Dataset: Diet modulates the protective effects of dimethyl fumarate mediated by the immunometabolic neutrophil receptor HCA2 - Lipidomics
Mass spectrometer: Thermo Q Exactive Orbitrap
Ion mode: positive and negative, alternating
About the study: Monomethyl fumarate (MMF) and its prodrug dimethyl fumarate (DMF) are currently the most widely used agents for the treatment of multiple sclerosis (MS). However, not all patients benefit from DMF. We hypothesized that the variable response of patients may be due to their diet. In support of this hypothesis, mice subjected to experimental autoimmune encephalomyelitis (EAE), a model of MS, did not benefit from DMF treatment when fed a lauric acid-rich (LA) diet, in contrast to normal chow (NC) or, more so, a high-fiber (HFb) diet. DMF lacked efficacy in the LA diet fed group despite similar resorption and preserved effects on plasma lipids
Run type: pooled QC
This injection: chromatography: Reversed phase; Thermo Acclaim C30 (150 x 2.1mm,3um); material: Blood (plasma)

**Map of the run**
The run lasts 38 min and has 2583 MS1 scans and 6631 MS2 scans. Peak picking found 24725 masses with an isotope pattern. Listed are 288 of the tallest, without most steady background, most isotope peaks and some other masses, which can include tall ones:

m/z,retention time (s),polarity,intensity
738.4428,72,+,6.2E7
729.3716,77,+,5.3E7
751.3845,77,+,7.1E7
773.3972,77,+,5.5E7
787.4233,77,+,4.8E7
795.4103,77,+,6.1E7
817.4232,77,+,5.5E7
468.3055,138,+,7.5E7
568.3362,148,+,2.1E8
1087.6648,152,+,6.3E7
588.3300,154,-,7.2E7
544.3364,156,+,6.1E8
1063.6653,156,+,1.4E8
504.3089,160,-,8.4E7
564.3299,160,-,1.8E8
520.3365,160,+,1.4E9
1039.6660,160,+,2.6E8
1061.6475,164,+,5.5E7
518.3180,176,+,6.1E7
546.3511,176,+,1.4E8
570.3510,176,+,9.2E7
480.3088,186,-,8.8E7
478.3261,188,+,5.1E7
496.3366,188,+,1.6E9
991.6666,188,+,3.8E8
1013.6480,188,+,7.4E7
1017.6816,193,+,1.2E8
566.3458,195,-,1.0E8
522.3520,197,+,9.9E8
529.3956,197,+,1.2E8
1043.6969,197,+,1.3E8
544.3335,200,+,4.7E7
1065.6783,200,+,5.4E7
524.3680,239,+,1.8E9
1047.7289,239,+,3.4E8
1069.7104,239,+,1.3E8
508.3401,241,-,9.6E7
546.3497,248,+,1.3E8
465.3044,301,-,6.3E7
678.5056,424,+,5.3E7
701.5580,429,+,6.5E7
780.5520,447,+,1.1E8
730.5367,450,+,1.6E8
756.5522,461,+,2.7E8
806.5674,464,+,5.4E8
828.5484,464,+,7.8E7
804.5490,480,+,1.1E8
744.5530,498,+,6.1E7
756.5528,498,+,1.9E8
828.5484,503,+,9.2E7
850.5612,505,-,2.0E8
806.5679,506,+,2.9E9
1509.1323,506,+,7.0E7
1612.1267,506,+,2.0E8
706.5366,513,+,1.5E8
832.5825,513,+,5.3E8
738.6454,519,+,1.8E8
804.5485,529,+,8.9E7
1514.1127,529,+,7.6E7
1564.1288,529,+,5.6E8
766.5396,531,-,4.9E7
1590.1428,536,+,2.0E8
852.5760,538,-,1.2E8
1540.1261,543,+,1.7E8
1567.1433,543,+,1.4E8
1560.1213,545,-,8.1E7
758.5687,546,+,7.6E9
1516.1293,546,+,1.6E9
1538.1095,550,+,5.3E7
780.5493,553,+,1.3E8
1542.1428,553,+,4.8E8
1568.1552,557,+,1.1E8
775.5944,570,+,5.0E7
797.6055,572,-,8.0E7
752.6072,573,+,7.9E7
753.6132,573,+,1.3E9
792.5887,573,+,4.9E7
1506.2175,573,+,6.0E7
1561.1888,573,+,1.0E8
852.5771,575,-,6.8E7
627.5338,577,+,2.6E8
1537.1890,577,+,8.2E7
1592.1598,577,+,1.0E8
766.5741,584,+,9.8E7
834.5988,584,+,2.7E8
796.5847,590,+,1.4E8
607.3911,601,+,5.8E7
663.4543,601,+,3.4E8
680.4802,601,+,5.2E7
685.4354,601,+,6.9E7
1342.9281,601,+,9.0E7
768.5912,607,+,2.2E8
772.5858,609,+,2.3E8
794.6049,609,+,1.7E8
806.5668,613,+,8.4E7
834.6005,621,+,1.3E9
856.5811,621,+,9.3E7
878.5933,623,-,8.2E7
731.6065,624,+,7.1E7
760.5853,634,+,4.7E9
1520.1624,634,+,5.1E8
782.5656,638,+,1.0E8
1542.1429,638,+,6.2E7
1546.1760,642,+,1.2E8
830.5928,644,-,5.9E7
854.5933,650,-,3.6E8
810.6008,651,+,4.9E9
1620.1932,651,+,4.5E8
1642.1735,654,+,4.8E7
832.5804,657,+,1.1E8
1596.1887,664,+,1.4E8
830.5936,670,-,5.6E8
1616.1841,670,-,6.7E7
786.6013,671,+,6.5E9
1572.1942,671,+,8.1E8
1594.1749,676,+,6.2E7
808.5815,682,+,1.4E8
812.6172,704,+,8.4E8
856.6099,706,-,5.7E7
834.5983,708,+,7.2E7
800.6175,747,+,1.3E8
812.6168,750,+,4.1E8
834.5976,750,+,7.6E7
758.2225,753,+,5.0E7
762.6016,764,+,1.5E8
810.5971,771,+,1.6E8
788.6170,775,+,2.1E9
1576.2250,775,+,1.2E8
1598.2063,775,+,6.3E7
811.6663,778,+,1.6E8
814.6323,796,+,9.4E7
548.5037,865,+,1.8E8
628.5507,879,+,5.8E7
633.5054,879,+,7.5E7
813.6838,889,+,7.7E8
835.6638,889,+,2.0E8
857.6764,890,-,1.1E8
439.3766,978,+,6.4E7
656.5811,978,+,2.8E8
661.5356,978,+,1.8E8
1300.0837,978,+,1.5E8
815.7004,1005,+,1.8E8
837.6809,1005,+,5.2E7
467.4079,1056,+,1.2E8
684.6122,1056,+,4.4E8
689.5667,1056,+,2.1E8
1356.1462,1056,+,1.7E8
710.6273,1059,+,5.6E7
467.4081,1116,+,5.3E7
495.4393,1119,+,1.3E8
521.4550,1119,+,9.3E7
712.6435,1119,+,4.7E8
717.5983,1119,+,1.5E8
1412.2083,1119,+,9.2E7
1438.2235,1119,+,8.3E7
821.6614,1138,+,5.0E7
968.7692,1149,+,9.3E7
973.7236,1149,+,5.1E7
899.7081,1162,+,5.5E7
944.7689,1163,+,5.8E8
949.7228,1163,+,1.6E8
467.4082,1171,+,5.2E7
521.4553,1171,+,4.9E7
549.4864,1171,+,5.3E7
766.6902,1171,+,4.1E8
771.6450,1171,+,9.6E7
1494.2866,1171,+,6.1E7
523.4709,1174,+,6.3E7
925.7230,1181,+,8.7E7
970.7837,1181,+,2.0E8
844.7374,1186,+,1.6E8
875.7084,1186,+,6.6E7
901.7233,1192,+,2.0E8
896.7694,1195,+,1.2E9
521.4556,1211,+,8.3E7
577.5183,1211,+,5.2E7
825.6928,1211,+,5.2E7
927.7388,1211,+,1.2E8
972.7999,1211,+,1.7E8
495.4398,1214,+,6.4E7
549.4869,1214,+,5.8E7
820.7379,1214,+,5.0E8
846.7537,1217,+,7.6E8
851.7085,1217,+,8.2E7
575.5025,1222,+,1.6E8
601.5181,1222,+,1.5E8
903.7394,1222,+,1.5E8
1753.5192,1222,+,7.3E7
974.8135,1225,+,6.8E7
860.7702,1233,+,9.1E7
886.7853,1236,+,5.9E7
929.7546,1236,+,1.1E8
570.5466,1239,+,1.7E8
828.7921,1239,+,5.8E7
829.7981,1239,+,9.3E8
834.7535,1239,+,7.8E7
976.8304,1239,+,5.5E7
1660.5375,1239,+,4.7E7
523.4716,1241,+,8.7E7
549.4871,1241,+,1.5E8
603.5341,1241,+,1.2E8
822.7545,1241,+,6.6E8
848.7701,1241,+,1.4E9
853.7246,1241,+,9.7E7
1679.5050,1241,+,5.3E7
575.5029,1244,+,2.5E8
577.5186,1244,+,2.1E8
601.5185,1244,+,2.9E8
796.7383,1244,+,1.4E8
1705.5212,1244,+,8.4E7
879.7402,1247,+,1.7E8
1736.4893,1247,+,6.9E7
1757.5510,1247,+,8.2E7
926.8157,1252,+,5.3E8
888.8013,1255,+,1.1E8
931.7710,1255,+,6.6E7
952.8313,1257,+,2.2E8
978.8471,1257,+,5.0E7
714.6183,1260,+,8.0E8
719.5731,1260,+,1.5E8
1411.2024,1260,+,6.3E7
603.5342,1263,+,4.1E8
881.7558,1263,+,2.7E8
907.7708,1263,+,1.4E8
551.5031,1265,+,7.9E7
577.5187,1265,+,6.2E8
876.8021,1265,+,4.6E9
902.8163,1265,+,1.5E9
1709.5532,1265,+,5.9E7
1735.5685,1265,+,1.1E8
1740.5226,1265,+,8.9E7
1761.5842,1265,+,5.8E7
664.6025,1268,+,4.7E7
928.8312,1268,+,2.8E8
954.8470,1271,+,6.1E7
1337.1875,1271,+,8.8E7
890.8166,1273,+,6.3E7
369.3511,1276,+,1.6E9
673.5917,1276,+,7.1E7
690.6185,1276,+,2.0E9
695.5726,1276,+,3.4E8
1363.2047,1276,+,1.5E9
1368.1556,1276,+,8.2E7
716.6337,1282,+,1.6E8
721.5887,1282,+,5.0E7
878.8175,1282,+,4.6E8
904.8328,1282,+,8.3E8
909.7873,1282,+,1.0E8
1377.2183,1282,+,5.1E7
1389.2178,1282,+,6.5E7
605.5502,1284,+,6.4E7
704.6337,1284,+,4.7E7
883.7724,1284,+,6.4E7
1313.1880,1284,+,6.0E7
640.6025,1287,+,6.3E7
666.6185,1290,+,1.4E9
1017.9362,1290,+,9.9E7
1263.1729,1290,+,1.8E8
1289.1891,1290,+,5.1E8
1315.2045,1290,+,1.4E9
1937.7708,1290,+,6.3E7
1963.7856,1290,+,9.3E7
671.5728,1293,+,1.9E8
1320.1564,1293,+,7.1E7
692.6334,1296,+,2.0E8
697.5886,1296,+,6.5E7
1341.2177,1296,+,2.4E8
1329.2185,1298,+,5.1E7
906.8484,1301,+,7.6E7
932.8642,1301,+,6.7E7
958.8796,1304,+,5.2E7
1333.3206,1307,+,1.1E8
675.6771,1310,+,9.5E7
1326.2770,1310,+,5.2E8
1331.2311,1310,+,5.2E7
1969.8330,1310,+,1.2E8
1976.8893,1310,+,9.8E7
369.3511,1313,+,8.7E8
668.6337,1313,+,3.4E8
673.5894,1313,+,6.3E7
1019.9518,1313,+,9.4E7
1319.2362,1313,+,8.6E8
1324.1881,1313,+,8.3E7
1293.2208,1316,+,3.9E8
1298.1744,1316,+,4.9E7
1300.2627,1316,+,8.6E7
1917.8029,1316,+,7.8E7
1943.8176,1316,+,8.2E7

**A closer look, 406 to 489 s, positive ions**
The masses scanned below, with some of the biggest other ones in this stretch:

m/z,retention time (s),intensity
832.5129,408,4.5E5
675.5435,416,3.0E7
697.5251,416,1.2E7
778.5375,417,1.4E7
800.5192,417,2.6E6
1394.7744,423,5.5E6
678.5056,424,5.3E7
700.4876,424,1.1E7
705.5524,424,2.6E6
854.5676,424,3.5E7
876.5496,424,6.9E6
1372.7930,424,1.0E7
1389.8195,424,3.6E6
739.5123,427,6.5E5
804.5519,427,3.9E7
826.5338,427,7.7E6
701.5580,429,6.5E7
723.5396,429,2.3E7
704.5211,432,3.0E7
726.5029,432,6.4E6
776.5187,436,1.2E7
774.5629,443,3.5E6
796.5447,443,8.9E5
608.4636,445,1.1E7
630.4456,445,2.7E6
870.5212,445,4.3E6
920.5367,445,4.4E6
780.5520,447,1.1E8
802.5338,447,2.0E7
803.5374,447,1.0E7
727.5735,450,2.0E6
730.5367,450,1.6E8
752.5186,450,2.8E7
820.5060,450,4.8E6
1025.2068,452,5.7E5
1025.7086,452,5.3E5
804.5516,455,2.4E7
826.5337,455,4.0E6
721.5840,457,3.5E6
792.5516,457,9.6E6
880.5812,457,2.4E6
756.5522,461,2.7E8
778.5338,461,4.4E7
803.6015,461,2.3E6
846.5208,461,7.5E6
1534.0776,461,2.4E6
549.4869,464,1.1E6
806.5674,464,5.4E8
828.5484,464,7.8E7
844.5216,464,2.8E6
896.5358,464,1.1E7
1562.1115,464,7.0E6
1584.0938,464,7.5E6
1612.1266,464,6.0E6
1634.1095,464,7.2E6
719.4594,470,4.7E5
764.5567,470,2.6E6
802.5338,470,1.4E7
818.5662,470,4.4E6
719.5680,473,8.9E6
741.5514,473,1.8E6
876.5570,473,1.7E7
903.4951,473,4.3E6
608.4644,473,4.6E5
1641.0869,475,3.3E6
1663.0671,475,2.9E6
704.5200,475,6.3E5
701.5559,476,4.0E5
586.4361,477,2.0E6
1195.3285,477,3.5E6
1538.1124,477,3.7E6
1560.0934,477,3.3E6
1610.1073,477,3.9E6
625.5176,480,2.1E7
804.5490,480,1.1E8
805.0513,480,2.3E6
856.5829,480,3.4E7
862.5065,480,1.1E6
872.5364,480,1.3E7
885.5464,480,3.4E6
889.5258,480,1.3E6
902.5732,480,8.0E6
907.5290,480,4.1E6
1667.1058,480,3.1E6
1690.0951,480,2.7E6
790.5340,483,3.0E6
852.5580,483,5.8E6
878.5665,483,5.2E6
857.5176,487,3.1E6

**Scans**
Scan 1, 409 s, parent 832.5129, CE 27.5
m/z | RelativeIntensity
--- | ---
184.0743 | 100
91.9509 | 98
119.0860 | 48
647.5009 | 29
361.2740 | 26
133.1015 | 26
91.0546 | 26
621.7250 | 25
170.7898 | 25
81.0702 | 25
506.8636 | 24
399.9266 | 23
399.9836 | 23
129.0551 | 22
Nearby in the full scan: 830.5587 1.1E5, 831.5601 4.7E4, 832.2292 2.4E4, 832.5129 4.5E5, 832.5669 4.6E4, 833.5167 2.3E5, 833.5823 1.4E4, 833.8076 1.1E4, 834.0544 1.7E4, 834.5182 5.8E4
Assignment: C46H75NO10P+; most likely C46H74NO10P as [M+H]+. No structure assigned. Confidence 0.91. Class: Glycerophospholipids.
Assigned peaks:
81.0702 C6H9+
91.0546 C7H7+
119.0860 C9H11+
129.0551 C6H9O3+
133.1015 C10H13+
184.0743 C5H15NO4P+
361.2740 C23H37O3+

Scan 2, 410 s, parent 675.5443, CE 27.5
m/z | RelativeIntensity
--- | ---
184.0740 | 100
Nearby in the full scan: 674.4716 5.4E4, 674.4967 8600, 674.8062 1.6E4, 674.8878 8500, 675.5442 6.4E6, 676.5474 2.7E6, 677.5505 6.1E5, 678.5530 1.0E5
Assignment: C37H76N2O6P+; most likely C37H75N2O6P as [M+H]+. No structure assigned. Confidence 0.95.
Assigned peaks:
184.0740 C5H15NO4P+

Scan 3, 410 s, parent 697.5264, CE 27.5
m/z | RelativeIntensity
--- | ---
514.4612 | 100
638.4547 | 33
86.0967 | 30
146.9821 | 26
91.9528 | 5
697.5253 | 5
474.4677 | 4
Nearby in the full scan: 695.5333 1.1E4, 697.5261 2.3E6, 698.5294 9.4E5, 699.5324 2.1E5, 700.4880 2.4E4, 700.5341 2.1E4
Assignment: Elutes with scan 2, and the two masses fit one molecule, C37H75N2O6P, as [M+H]+ there and [M+Na]+ here. Lipid SM 32:1;O2 (C37H75N2O6P, [M+Na]+); chains and positions are not fixed. Confidence 0.95.
Assigned peaks:
86.0967 C5H12N+
146.9821 C2H5NaO4P+
638.4547 C34H66NNaO6P+
697.5253 C37H75N2NaO6P+ precursor

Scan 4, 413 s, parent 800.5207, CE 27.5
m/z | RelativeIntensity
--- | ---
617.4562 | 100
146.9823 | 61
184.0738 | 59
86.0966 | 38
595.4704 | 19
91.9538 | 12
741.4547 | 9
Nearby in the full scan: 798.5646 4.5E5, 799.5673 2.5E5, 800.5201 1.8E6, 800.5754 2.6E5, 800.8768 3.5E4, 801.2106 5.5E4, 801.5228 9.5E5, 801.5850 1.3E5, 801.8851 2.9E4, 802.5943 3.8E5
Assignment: C44H76NNaO8P+; most likely C44H76NO8P as [M+Na]+. No structure assigned. Confidence 0.91. Class: Glycerophospholipids.
Assigned peaks:
86.0966 C5H12N+
146.9823 C2H5NaO4P+
741.4547 C41H67NaO8P+

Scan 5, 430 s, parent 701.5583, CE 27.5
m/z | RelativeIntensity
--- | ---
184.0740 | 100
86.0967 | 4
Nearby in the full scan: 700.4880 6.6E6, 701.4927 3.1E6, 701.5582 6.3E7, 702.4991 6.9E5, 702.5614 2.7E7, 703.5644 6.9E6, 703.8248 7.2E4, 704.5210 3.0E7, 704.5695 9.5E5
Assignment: Lipid SM 34:2;O2 (C39H77N2O6P, [M+H]+); chains and positions are not fixed. Confidence 0.99.
Assigned peaks:
86.0967 C5H12N+
184.0740 C5H15NO4P+

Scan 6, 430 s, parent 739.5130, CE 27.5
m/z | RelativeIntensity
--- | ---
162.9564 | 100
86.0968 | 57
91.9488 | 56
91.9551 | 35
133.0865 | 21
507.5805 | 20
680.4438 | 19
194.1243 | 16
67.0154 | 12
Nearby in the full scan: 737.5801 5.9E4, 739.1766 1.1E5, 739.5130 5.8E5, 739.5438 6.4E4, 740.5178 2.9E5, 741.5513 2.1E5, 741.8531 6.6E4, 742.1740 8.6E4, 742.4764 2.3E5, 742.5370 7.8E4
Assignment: Appears at about the same time as scan 5, and together they fit one molecule, C39H77N2O6P, as [M+H]+ there and [M+K]+ here. Lipid SM 34:2;O2 (C39H77N2O6P, [M+K]+); chains and positions are not fixed. Another ion of the same compound would help confirm this. Confidence 0.91.
Assigned peaks:
86.0968 C5H12N+
162.9564 C2H5KO4P+
680.4438 C36H68KNO6P+

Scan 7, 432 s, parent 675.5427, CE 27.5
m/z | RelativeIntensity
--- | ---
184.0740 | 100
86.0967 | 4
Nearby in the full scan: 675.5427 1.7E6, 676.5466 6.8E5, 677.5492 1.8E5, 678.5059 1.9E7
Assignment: This mass peaks at the same time as that of scan 3, and the two masses fit one molecule, C37H75N2O6P, as [M+Na]+ there and [M+H]+ here. So this ion is probably C37H76N2O6P+.
Assigned peaks:
86.0967 C5H12N+
184.0740 C5H15NO4P+

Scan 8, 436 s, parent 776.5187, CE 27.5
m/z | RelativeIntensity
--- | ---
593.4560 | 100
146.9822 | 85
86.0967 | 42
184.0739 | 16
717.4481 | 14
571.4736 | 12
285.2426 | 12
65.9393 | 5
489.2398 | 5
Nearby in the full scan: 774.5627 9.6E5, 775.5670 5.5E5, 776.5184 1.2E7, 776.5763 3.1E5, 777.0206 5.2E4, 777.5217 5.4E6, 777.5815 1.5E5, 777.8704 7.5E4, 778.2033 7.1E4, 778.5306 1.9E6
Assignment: The ion is C42H76NNaO8P+. Confidence 0.93. Class: Glycerophospholipids.
Assigned peaks:
86.0967 C5H12N+
146.9822 C2H5NaO4P+
285.2426 C17H33O3+
489.2398 C25H39NaO6P+
717.4481 C39H67NaO8P+

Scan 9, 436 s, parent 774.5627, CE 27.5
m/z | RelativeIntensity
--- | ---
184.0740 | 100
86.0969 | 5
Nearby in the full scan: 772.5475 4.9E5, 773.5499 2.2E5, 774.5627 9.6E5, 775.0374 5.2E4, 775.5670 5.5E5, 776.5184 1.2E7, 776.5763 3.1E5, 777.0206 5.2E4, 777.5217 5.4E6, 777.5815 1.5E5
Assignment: Probably PC 34:2;O, C42H80NO9P, as [M+H]+. Confidence 0.86.
Assigned peaks:
86.0969 C5H12N+
184.0740 C5H15NO4P+

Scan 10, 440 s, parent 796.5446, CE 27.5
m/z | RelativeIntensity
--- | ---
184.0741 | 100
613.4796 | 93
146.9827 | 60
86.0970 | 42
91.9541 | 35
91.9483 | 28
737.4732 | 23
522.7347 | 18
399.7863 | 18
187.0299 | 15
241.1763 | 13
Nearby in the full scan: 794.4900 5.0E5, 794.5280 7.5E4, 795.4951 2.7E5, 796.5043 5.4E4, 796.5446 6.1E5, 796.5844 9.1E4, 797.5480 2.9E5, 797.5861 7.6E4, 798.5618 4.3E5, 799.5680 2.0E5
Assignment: Comes out with scan 9, and the two masses fit one molecule, C42H80NO9P, as [M+H]+ there and [M+Na]+ here. The ion is then C42H80NNaO9P+.
Assigned peaks:
86.0970 C5H12N+
146.9827 C2H5NaO4P+
241.1763 C12H26NaO3+
737.4732 C39H71NaO9P+

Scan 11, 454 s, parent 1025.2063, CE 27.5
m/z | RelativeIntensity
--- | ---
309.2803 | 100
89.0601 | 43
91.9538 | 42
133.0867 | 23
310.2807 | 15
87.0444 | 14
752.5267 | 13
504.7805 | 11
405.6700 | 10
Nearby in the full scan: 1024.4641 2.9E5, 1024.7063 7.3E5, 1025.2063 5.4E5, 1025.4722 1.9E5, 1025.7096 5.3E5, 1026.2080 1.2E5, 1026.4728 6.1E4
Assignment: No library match. Formula: undetermined. Low-mass fragments fit 89.0601 C4H9O2+, 87.0444 C4H7O2+. Commonly read as 89.0601 (polyethylene glycol unit), though other structures fit. The spectrum may be mixed.

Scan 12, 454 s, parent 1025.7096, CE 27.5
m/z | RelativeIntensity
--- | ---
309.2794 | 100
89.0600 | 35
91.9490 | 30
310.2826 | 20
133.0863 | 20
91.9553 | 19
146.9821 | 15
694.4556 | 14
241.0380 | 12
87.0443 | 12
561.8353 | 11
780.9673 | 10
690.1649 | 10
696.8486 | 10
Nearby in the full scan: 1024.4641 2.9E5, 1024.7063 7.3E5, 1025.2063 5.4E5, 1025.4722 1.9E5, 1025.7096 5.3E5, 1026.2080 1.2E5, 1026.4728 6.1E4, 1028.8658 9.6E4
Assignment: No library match. Formula: undetermined. Low-mass fragments fit 89.0600 C4H9O2+, 87.0443 C4H7O2+. Commonly read as 89.0600 (polyethylene glycol unit), though other structures fit.

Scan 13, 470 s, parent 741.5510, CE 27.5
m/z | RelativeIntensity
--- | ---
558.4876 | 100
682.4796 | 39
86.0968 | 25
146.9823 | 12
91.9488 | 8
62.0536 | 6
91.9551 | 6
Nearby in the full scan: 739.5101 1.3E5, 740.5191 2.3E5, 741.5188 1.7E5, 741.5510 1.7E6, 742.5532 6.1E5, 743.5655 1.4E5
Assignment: C39H79N2NaO7P+; most likely C39H79N2O7P as [M+Na]+. No structure assigned. Confidence 0.95. Class: Sphingolipids.
Assigned peaks:
86.0968 C5H12N+
146.9823 C2H5NaO4P+
682.4796 C36H70NNaO7P+

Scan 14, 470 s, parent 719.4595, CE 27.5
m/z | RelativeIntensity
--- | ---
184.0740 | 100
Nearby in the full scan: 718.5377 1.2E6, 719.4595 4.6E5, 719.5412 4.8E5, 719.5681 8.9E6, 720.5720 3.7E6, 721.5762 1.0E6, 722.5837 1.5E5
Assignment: Probably PS 30:3, C36H64NO10P, as [M+NH4]+. Confidence 0.79. The spectrum may be mixed.
Assigned peaks:
184.0740 C5H15NO4P+

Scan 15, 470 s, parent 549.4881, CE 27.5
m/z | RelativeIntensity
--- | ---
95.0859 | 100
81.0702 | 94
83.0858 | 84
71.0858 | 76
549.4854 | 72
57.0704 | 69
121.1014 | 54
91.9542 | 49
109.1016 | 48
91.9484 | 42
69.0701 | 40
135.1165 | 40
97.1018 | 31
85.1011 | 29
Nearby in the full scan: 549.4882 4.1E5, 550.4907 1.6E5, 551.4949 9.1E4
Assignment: C35H65O4+; most likely C35H66O5 as [M+H-H2O]+. No structure assigned. Confidence 0.93. Class: Glycerolipids.
Assigned peaks:
57.0704 C4H9+
69.0701 C5H9+
71.0858 C5H11+
81.0702 C6H9+
83.0858 C6H11+
85.1011 C6H13+
95.0859 C7H11+
97.1018 C7H13+
109.1016 C8H13+
121.1014 C9H13+
135.1165 C10H15+
549.4854 C35H65O4+ precursor

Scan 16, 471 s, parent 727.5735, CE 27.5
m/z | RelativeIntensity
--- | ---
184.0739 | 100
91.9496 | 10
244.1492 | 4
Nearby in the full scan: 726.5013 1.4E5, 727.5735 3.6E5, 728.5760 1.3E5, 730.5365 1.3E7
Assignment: Fragments are those of a sphingomyelin. Mass fits SM 36:3;O2, C41H79N2O6P, as [M+H]+.
Assigned peaks:
184.0739 C5H15NO4P+

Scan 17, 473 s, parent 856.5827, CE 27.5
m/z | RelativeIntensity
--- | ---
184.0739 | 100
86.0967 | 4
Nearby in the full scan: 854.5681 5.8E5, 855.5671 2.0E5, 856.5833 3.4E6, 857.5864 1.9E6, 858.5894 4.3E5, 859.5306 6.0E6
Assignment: Lipid PC 42:9 (C50H82NO8P, [M+H]+); chains and positions are not fixed. Confidence 0.96.
Assigned peaks:
86.0967 C5H12N+
184.0739 C5H15NO4P+

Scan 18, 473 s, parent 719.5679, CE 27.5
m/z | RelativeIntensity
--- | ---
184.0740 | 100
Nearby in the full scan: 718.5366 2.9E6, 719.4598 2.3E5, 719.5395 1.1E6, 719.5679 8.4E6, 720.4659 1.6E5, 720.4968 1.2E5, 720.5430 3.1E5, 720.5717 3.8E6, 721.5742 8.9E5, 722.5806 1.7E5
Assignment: Appears at about the same time as scan 13, and the two masses fit one molecule, C39H79N2O7P, as [M+Na]+ there and [M+H]+ here. That would make the ion C39H80N2O7P+.
Assigned peaks:
184.0740 C5H15NO4P+

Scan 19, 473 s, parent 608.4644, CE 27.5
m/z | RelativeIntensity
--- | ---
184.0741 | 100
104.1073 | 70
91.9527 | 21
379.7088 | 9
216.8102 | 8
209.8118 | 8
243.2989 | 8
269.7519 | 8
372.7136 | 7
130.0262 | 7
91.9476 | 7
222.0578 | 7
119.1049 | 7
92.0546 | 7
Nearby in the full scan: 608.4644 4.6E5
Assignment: lysophosphatidylcholine; LPC 24:0; C32H66NO7P; [M+H]+.
Assigned peaks:
104.1073 C5H14NO+
130.0262 CH9NO4P+
184.0741 C5H15NO4P+

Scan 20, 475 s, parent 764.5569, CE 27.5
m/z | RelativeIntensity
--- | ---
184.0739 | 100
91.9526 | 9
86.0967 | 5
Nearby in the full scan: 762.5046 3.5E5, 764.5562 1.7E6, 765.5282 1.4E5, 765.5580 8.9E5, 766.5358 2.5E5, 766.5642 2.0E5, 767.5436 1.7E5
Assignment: Lipid: PC O-36:6 (C44H78NO7P, [M+H]+).
Assigned peaks:
86.0967 C5H12N+
184.0739 C5H15NO4P+

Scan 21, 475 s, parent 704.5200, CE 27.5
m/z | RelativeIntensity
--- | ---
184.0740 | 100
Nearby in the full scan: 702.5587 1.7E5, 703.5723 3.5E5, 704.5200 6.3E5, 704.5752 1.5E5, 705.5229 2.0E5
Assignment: [M+H]+ of PC 30:1, C38H74NO8P (rule-based lipid annotation).
Assigned peaks:
184.0740 C5H15NO4P+

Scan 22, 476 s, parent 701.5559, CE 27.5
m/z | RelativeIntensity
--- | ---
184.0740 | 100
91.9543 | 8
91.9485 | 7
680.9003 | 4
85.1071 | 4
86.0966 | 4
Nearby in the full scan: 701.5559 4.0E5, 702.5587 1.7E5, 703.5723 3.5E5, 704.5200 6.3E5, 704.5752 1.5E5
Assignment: SM 34:2;O2, C39H77N2O6P, [M+H]+; sphingomyelin by its class-specific fragments.
Assigned peaks:
86.0966 C5H12N+
184.0740 C5H15NO4P+

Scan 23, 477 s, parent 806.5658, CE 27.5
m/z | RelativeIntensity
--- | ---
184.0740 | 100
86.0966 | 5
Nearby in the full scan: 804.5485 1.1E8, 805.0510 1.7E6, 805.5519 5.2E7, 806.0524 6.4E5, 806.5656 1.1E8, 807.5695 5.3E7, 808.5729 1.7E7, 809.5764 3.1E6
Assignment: Lipid PC 38:6 (C46H80NO8P, [M+H]+); chains and positions are not fixed. Confidence 0.96.
Assigned peaks:
86.0966 C5H12N+
184.0740 C5H15NO4P+

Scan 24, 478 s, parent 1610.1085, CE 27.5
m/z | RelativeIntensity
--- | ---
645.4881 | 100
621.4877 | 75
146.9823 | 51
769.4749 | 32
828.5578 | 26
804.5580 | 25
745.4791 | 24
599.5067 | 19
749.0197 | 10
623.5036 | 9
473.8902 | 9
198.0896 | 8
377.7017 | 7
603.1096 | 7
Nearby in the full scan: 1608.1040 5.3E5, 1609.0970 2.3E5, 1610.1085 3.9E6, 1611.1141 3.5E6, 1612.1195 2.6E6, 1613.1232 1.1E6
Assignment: Tentative composition C90H160N2NaO16P2+. Another ion of the same compound would help confirm this. Some main peaks are unassigned, so the spectrum may be mixed.

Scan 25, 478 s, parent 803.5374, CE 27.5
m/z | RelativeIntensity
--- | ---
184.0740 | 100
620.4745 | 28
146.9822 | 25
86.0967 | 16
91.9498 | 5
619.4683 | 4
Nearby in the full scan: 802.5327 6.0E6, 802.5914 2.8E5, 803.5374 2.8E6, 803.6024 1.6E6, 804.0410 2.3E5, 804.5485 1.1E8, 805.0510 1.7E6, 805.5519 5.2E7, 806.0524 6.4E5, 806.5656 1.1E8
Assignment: Tentative composition C44H78NNaO8P+. Confidence 0.86. Class: Glycerophospholipids. The selected precursor is its M+1 isotope peak.

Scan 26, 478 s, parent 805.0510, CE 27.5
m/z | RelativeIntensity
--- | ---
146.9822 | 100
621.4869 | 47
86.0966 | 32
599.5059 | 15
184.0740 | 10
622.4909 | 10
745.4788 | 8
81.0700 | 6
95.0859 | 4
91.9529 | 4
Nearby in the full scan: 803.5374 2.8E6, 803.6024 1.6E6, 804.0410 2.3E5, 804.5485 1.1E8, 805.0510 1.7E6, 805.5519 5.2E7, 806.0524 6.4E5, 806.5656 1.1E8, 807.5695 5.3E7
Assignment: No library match. Formula: undetermined. Low-mass fragments fit 86.0966 C5H12N+, 81.0700 C6H9+.

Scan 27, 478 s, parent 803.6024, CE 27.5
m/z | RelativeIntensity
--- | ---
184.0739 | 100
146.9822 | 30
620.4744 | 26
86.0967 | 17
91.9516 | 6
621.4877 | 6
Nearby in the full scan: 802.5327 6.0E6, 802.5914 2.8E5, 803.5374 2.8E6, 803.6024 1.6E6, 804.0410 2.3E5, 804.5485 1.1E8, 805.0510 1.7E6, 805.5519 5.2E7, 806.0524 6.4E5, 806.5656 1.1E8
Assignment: A weak lead: SM 42:7;O2, C47H83N2O6P, [M+H]+. Confidence 0.61. The spectrum may be mixed.
Assigned peaks:
86.0967 C5H12N+
184.0739 C5H15NO4P+

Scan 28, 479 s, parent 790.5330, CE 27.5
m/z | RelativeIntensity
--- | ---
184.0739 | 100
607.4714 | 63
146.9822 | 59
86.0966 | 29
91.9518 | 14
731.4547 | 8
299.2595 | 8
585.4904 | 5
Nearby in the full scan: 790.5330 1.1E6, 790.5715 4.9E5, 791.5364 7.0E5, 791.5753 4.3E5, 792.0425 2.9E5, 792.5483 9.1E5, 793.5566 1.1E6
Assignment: Tentative composition C43H78NNaO8P+. Confidence 0.87. Class: Glycerophospholipids.
Assigned peaks:
86.0966 C5H12N+
146.9822 C2H5NaO4P+
299.2595 C18H35O3+

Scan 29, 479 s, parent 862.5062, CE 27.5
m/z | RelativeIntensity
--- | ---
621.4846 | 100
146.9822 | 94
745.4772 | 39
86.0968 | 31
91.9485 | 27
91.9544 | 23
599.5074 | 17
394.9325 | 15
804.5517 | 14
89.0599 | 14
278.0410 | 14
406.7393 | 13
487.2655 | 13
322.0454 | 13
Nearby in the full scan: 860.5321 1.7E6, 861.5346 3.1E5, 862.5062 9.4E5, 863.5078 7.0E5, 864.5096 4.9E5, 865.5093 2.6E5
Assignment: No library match. Formula: undetermined. Low-mass fragments fit 89.0599 C4H9O2+, 86.0968 C5H12N+. Commonly read as 86.0968 (leucine or isoleucine immonium), though other structures fit.

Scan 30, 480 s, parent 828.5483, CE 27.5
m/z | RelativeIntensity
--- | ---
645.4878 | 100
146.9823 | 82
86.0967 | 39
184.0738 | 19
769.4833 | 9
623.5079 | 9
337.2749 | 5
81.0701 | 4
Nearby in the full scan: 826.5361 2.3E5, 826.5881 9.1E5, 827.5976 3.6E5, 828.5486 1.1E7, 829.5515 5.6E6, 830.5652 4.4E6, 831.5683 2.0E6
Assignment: Comes out with scan 23, and the two masses fit one molecule, C46H80NO8P, as [M+H]+ there and [M+Na]+ here. That would make the ion C46H80NNaO8P+.
Assigned peaks:
81.0701 C6H9+
86.0967 C5H12N+
146.9823 C2H5NaO4P+
769.4833 C43H71NaO8P+

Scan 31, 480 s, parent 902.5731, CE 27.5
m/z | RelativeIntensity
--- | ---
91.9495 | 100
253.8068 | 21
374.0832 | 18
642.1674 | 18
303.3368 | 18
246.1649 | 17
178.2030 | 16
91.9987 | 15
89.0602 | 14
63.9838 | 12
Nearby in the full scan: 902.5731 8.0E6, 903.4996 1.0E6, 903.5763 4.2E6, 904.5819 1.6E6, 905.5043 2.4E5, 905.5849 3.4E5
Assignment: Tentative composition C47H85NO13P+. Another ion of the same compound would help confirm this. Some main peaks are unassigned, so the spectrum may be mixed.

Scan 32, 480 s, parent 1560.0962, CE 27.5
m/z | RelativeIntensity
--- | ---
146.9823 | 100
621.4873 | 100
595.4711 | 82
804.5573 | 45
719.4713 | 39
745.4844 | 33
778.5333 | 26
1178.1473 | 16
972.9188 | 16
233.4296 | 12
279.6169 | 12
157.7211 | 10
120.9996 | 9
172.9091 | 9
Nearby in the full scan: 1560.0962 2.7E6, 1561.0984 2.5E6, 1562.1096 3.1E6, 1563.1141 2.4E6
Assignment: Tentative composition C88H157N2O16P2+. Another ion of the same compound would help confirm this. Some main peaks are unassigned, so the spectrum may be mixed.

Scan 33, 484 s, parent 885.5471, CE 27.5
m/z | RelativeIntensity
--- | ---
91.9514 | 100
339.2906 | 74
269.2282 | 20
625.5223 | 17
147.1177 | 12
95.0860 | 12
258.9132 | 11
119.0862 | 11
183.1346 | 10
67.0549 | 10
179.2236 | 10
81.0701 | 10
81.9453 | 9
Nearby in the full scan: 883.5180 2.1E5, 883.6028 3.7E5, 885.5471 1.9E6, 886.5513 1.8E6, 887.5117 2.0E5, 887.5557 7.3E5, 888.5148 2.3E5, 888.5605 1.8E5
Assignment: The ion is C47H82O13P+. Confidence 0.92. Class: Glycerophospholipids.
Assigned peaks:
67.0549 C5H7+
81.0701 C6H9+
95.0860 C7H11+
119.0862 C9H11+
147.1177 C11H15+
269.2282 C20H29+
339.2906 C21H39O3+

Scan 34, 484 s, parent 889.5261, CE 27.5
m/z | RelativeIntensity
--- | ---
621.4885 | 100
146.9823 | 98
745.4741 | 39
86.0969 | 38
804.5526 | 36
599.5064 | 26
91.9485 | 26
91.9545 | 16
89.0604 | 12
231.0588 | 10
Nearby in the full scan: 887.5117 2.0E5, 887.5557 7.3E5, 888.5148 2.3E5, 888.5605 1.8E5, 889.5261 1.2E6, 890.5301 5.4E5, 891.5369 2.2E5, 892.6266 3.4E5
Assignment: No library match. Formula: undetermined. Low-mass fragments fit 89.0604 C4H9O2+, 86.0969 C5H12N+. Commonly read as 86.0969 (leucine or isoleucine immonium), though other structures fit.

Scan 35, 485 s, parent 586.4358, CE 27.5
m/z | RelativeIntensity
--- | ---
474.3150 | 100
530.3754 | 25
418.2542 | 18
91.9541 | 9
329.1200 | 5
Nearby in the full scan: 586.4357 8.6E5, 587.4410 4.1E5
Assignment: C36H61NO3P+; most likely C36H60NO3P as [M+H]+. No structure assigned. Confidence 0.77. Class: Benzene and substituted derivatives. A better scan would help confirm this.
Ranked candidates for C36H60NO3P [M+H]+:
CCCCN(CCCC)P(=O)(Oc1ccc(C(C)(C)C)cc1C(C)(C)C)Oc1ccc(C(C)(C)C)cc1C(C)(C)C (in silico), p=9%
CC(C)(C)c1cc(C(C)(C)C)c(OP(N)(=O)Oc2c(C(C)(C)C)cc(C(C)(C)C)cc2C(C)(C)C)c(C(C)(C)C)c1 (in silico), p=3%
other, p=88%
Assigned peaks:
418.2542 C24H37NO3P+
474.3150 C28H45NO3P+
530.3754 C32H53NO3P+

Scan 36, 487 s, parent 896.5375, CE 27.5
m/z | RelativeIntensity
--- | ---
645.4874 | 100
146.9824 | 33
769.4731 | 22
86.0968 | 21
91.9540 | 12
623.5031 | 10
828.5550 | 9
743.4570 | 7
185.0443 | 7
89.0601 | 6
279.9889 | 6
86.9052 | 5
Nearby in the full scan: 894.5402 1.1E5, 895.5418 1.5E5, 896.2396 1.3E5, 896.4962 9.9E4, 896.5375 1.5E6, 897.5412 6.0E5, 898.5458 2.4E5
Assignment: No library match. Formula: undetermined. Low-mass fragments fit 89.0601 C4H9O2+, 86.0968 C5H12N+. Commonly read as 86.0968 (leucine or isoleucine immonium), though other structures fit.

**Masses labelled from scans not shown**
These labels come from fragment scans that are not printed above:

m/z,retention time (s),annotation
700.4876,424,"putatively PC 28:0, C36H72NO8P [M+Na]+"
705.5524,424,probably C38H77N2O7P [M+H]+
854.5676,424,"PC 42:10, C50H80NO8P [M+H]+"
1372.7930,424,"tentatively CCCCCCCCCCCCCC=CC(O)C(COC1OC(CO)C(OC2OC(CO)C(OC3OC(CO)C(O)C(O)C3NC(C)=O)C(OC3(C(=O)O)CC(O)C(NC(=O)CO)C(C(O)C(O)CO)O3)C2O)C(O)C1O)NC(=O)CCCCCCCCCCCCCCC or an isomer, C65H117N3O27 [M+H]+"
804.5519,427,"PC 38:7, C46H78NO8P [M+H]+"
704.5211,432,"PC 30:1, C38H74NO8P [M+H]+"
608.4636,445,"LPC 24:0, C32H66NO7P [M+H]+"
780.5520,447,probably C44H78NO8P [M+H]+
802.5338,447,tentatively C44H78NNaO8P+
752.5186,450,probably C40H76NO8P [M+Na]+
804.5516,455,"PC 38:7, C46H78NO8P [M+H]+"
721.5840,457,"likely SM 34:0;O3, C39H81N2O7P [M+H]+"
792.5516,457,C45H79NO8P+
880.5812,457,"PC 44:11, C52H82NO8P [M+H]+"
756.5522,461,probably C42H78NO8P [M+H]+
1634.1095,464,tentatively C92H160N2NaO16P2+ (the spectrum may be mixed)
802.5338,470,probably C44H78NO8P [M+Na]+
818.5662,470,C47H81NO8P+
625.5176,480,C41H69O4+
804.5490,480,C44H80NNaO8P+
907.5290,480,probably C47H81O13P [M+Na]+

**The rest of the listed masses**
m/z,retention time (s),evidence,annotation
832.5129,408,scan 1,probably C46H74NO10P [M+H]+
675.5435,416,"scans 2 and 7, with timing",probably [M+H]+ of the molecule that gives 697.5251 (SM 32:1;O2)
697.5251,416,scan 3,"SM 32:1;O2, C37H75N2O6P [M+Na]+"
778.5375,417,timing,probably [M+H]+ of the molecule that gives 800.5192 (C44H76NO8P)
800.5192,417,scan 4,probably C44H76NO8P [M+Na]+
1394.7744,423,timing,probably [M+Na]+ of the molecule that gives 1372.7930 (C65H117N3O27)
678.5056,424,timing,probably [M+H]+ of the molecule that gives 700.4876 (putatively PC 28:0)
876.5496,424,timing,probably [M+Na]+ of the molecule that gives 854.5676 (PC 42:10)
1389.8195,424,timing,probably [M+NH4]+ of the molecule that gives 1372.7930 (C65H117N3O27)
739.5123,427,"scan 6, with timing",probably [M+K]+ of the molecule that gives 701.5580 (SM 34:2;O2)
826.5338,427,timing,probably [M+Na]+ of the molecule that gives 804.5519 (PC 38:7)
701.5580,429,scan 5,"SM 34:2;O2, C39H77N2O6P [M+H]+"
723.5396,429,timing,probably [M+Na]+ of the molecule that gives 701.5580 (SM 34:2;O2)
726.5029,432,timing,probably [M+Na]+ of the molecule that gives 704.5211 (PC 30:1)
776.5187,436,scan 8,C42H76NNaO8P+
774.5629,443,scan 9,"likely PC 34:2;O, C42H80NO9P [M+H]+"
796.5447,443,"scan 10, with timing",probably [M+Na]+ of the molecule that gives 774.5629 (likely PC 34:2;O)
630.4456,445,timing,probably [M+Na]+ of the molecule that gives 608.4636 (LPC 24:0)
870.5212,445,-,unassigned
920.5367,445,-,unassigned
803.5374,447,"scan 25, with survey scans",probably an isotope peak of 802.5338
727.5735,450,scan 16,"SM 36:3;O2, C41H79N2O6P [M+H]+"
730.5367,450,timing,probably [M+H]+ of the molecule that gives 752.5186 (C40H76NO8P)
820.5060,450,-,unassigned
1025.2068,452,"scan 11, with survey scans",probably an isotope peak of 1024.7058
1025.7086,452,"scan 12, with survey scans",probably an isotope peak of 1024.7058
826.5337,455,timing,probably [M+Na]+ of the molecule that gives 804.5516 (PC 38:7)
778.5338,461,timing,probably [M+Na]+ of the molecule that gives 756.5522 (C42H78NO8P)
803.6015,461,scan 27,"tentatively SM 42:7;O2, C47H83N2O6P [M+H]+ (the spectrum may be mixed)"
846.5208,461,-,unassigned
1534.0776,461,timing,probably [2M+Na]+ of the molecule that gives 756.5522 (C42H78NO8P)
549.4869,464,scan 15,probably C35H66O5 [M+H-H2O]+
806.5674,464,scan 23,"PC 38:6, C46H80NO8P [M+H]+"
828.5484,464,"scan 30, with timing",probably [M+Na]+ of the molecule that gives 806.5674 (PC 38:6)
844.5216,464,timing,probably [M+K]+ of the molecule that gives 806.5674 (PC 38:6)
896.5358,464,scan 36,unassigned
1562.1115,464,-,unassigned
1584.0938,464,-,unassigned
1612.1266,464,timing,probably [2M+H]+ of the molecule that gives 806.5674 (PC 38:6)
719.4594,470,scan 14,"likely PS 30:3, C36H64NO10P [M+NH4]+ (the spectrum may be mixed)"
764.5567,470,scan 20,"PC O-36:6, C44H78NO7P [M+H]+"
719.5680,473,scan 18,probably C39H79N2O7P [M+H]+
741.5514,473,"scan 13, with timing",probably [M+Na]+ of the molecule that gives 719.5680 (C39H79N2O7P)
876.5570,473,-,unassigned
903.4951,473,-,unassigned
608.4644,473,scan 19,"LPC 24:0, C32H66NO7P [M+H]+"
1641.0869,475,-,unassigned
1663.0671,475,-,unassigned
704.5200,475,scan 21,"PC 30:1, C38H74NO8P [M+H]+"
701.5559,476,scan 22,"SM 34:2;O2, C39H77N2O6P [M+H]+"
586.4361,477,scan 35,probably C36H60NO3P [M+H]+
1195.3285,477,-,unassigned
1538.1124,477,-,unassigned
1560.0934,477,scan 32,tentatively C88H157N2O16P2+ (the spectrum may be mixed)
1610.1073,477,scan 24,tentatively C90H160N2NaO16P2+ (the spectrum may be mixed)
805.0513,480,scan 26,unassigned
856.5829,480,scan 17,"PC 42:9, C50H82NO8P [M+H]+"
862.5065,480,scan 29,unassigned
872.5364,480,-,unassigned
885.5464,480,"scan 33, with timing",probably [M+H]+ of the molecule that gives 907.5290 (C47H81O13P)
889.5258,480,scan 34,unassigned
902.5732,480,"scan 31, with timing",probably [M+NH4]+ of the molecule that gives 907.5290 (C47H81O13P)
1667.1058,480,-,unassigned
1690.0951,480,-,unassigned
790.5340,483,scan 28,tentatively C43H78NNaO8P+
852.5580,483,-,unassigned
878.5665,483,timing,probably [M+Na]+ of the molecule that gives 856.5829 (PC 42:9)
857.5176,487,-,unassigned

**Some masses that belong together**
- At 416 s, 2 masses probably come from one molecule, SM 32:1;O2 (C37H75N2O6P): 697.5251 [M+Na]+ and 675.5435 [M+H]+.
- At 417 s, 2 masses probably come from one molecule, C44H76NO8P: 800.5192 [M+Na]+ and 778.5375 [M+H]+.
- At 424 s, 2 masses probably come from one molecule, PC 42:10 (C50H80NO8P): 854.5676 [M+H]+ and 876.5496 [M+Na]+.
- At 424 s, 2 masses probably come from one molecule, putatively PC 28:0 (C36H72NO8P): 700.4876 [M+Na]+ and 678.5056 [M+H]+.
- At 424 s, 3 masses probably come from one molecule, tentatively CCCCCCCCCCCCCC=CC(O)C(COC1OC(CO)C(OC2OC(CO)C(OC3OC(CO)C(O)C(O)C3NC(C)=O)C(OC3(C(=O)O)CC(O)C(NC(=O)CO)C(C(O)C(O)CO)O3)C2O)C(O)C1O)NC(=O)CCCCCCCCCCCCCCC or an isomer (C65H117N3O27): 1372.7930 [M+H]+, 1394.7744 [M+Na]+ and 1389.8195 [M+NH4]+.
- At 427 s, 2 masses probably come from one molecule, PC 38:7 (C46H78NO8P): 804.5519 [M+H]+ and 826.5338 [M+Na]+.
- At 429 s, 3 masses probably come from one molecule, SM 34:2;O2 (C39H77N2O6P): 701.5580 [M+H]+, 723.5396 [M+Na]+ and 739.5123 [M+K]+.
- At 432 s, 2 masses probably come from one molecule, PC 30:1 (C38H74NO8P): 704.5211 [M+H]+ and 726.5029 [M+Na]+.
- At 443 s, 2 masses probably come from one molecule, likely PC 34:2;O (C42H80NO9P): 774.5629 [M+H]+ and 796.5447 [M+Na]+.
- At 445 s, 2 masses probably come from one molecule, LPC 24:0 (C32H66NO7P): 608.4636 [M+H]+ and 630.4456 [M+Na]+.
- At 450 s, 2 masses probably come from one molecule, C40H76NO8P: 752.5186 [M+Na]+ and 730.5367 [M+H]+.
- At 455 s, 2 masses probably come from one molecule, PC 38:7 (C46H78NO8P): 804.5516 [M+H]+ and 826.5337 [M+Na]+.
- At 461 s, 3 masses probably come from one molecule, C42H78NO8P: 756.5522 [M+H]+, 778.5338 [M+Na]+ and 1534.0776 [2M+Na]+.
- At 464 s, 4 masses probably come from one molecule, PC 38:6 (C46H80NO8P): 806.5674 [M+H]+, 828.5484 [M+Na]+, 844.5216 [M+K]+ and 1612.1266 [2M+H]+.
- At 473 s, 2 masses probably come from one molecule, C39H79N2O7P: 719.5680 [M+H]+ and 741.5514 [M+Na]+.
- At 480 s, 2 masses probably come from one molecule, PC 42:9 (C50H82NO8P): 856.5829 [M+H]+ and 878.5665 [M+Na]+.
- At 480 s, 3 masses probably come from one molecule, C47H81O13P: 907.5290 [M+Na]+, 885.5464 [M+H]+ and 902.5732 [M+NH4]+.